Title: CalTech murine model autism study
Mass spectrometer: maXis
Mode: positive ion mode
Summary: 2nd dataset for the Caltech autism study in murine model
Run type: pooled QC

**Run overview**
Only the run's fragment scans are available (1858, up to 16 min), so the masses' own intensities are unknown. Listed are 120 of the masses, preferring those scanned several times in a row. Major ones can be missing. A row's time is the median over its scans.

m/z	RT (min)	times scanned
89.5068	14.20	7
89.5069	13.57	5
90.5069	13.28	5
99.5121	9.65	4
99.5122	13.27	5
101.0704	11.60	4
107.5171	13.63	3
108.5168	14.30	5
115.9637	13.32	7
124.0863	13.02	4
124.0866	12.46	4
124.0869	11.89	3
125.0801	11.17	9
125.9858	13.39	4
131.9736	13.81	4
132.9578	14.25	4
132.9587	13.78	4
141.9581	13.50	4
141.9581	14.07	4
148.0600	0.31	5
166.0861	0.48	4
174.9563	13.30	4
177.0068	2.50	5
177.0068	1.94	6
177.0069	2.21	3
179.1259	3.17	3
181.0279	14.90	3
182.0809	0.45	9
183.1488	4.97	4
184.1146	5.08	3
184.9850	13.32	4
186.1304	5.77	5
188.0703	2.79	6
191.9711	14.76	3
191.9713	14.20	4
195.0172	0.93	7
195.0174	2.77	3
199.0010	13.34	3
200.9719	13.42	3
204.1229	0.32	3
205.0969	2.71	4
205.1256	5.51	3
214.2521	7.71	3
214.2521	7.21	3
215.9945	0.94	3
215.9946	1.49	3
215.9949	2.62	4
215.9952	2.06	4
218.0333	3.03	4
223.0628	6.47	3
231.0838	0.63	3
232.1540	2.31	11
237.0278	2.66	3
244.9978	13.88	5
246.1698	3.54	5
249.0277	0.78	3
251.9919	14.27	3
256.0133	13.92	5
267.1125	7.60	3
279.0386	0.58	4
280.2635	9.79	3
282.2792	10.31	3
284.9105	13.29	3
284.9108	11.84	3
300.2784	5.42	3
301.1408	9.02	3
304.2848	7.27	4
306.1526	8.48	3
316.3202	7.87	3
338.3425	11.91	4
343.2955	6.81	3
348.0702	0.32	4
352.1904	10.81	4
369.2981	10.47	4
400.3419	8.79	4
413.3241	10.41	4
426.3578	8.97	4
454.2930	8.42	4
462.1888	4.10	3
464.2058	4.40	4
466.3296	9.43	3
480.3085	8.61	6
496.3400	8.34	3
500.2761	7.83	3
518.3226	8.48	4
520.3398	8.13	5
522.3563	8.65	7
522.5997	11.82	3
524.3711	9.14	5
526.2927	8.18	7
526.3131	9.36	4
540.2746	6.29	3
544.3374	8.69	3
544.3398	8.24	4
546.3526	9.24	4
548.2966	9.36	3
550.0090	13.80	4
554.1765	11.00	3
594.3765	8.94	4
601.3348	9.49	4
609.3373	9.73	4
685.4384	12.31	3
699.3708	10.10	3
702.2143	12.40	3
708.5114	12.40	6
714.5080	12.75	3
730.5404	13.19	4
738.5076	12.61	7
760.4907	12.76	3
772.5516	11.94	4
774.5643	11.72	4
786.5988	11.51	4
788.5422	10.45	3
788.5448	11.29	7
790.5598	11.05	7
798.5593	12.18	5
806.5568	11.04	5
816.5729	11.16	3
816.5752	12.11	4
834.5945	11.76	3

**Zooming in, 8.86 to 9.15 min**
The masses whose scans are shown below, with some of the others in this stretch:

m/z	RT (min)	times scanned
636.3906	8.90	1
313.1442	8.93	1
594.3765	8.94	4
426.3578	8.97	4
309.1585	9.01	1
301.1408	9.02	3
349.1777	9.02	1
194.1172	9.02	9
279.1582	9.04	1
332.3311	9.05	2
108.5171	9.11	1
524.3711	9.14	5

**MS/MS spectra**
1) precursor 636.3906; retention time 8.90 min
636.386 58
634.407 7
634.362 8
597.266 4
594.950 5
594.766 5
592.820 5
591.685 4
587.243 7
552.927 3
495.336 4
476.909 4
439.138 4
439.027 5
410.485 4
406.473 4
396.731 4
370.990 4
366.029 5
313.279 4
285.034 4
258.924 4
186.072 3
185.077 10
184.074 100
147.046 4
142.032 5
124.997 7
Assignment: Tentative composition C31H59NO10P+.

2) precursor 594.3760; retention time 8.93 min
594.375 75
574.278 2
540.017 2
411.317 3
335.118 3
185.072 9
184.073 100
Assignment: A weak lead: PC 21:1;O, C29H56NO9P, [M+H]+. A better scan would help confirm this. (p = 0.52)

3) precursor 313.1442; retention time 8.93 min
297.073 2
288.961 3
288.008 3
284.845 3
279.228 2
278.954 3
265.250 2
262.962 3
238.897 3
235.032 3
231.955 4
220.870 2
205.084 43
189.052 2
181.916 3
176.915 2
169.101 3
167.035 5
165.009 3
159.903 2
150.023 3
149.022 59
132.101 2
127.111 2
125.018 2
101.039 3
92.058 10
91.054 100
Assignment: [M+H]+ of C19H20O4; a weak lead is Benzyl butyl phthalate, CCCCOC(=O)c1ccccc1C(=O)OCc1ccccc1 or something close to it. (p = 0.52) Likely class: Benzene and substituted derivatives. A better scan would help confirm this.

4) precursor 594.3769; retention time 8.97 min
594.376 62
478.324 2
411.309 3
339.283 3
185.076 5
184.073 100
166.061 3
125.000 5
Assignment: A weak lead: PC 21:1;O, C29H56NO9P, [M+H]+. (p = 0.54)

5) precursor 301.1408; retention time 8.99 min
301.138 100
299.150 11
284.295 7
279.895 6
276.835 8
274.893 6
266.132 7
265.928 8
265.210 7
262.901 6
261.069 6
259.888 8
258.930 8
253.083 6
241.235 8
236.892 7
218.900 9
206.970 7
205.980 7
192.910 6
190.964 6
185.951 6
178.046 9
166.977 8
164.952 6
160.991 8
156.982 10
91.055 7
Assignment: Ion formula C16H22NaO4+; adduct and structure open. This ion alone may not settle the call.

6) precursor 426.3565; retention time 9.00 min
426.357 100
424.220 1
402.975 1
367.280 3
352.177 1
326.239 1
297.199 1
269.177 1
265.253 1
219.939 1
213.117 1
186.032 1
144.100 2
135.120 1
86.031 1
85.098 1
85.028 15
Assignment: CAR 18:1, C25H47NO4, [M+H]+; acylcarnitine by its class-specific fragments.

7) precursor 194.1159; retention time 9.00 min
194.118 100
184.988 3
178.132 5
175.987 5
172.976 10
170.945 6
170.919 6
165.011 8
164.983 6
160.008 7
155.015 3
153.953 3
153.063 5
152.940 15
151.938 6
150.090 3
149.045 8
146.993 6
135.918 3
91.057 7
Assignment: Tentative composition C11H16NO2+. A better scan would help confirm this.

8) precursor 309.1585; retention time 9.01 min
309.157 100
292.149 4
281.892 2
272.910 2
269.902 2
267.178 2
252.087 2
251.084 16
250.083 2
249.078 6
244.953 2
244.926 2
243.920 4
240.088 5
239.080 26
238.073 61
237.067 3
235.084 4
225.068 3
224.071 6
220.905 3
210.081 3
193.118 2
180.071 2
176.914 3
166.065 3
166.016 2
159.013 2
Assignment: C19H21N2O2+; most likely C19H20N2O2 as [M+H]+. No structure assigned. (p = 0.94). Likely class: Anthracenes.
Candidates for C19H20N2O2 [M+H]+, with the chance of each: 1-amino-4-(pentylamino)anthracene-9,10-dione, CCCCCNc1ccc(N)c2c1C(=O)c1ccccc1C2=O, p=0.07; CC(C)CCNc1ccc(N)c2c1C(=O)c1ccccc1C2=O (in silico), p=0.05; not listed, p=0.88

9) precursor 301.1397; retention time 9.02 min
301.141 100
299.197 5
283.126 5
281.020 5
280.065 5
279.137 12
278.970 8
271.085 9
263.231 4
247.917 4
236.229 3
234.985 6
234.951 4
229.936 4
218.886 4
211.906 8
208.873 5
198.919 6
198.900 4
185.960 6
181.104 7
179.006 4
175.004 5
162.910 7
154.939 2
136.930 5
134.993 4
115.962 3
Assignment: Ion formula C16H22NaO4+; adduct and structure open. This ion alone may not settle the call.

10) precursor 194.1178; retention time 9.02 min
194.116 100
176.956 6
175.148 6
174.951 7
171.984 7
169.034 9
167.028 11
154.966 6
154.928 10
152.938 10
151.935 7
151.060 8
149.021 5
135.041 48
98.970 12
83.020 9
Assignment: Tentative composition C11H16NO2+.

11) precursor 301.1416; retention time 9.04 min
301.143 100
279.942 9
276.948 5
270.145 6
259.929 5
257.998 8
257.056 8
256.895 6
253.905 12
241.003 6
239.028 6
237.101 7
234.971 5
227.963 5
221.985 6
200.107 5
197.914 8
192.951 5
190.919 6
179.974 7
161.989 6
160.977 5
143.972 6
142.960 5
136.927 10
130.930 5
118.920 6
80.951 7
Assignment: Ion formula C16H22NaO4+; adduct and structure open. This ion alone may not settle the call.

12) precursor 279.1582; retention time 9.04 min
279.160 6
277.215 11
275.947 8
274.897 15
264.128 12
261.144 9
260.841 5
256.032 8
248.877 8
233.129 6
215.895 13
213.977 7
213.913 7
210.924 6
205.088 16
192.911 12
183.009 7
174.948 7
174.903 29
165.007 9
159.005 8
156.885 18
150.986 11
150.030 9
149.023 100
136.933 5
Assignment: [M+H]+ of C16H22O4; a weak lead is Dibutyl phthalate, CCCCOC(=O)c1ccccc1C(=O)OCCCC or something close to it. Much of the strong signal is not assigned to this ion.

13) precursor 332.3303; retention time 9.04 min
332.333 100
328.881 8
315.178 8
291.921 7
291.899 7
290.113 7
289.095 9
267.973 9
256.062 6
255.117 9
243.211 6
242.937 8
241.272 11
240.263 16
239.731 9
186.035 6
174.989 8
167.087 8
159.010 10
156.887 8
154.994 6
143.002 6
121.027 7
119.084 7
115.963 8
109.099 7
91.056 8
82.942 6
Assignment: Tentative composition C23H42N+.

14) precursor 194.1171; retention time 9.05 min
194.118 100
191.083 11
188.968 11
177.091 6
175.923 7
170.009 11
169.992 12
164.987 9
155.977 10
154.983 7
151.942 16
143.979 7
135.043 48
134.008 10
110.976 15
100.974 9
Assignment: Losses from the precursor: NH3 to 177.091, C3H9N to 135.043. Tentative composition C11H16NO2+.

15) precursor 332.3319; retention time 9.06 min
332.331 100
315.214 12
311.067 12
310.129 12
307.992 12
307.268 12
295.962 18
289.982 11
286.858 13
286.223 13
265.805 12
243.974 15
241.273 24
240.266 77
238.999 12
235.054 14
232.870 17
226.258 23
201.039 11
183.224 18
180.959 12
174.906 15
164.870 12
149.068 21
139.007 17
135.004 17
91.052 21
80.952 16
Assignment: Tentative composition C23H42N+. Much of the strong signal is not assigned to this ion.

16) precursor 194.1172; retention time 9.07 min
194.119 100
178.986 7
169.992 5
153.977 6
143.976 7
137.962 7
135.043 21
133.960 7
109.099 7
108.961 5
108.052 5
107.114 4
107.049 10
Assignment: Losses from the precursor: C3H9N to 135.043. Ion formula C11H16NO2+; adduct and structure open.

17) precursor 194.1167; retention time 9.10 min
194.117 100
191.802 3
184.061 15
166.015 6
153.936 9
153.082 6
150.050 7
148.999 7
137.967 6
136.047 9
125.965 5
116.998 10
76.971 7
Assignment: Ion formula C11H16NO2+; adduct and structure open. A better scan would help confirm this.

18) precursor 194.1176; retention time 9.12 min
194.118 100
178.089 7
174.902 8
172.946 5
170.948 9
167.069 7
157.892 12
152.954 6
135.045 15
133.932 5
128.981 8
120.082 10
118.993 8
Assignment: Losses from the precursor: C3H9N to 135.045. C11H16NO2+; most likely C11H15NO2 as [M+H]+. No structure assigned.

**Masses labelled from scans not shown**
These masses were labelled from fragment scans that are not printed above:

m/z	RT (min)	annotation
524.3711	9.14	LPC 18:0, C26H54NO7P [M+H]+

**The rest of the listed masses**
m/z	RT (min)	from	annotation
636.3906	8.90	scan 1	tentatively C31H59NO10P+
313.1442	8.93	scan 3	tentatively Benzyl butyl phthalate or an isomer, C19H20O4 [M+H]+, usually a lab contaminant
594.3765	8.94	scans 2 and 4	tentatively PC 21:1;O, C29H56NO9P [M+H]+
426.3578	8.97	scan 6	CAR 18:1, C25H47NO4 [M+H]+
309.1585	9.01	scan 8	probably C19H20N2O2 [M+H]+
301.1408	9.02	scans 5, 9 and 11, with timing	probably [M+Na]+ of the molecule that gives 279.1582 (tentatively Dibutyl phthalate or an isomer), usually a lab contaminant
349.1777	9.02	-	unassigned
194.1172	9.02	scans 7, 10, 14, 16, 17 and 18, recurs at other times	probably C11H15NO2 [M+H]+ (perhaps background, or a peak's tail)
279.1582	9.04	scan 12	tentatively Dibutyl phthalate or an isomer, C16H22O4 [M+H]+ (the spectrum may be mixed), usually a lab contaminant
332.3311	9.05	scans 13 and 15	tentatively C23H42N+
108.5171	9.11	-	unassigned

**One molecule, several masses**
- At 9.04 min, 2 masses probably come from one molecule, tentatively Dibutyl phthalate or an isomer (C16H22O4), usually a lab contaminant: 279.1582 [M+H]+ and 301.1408 [M+Na]+.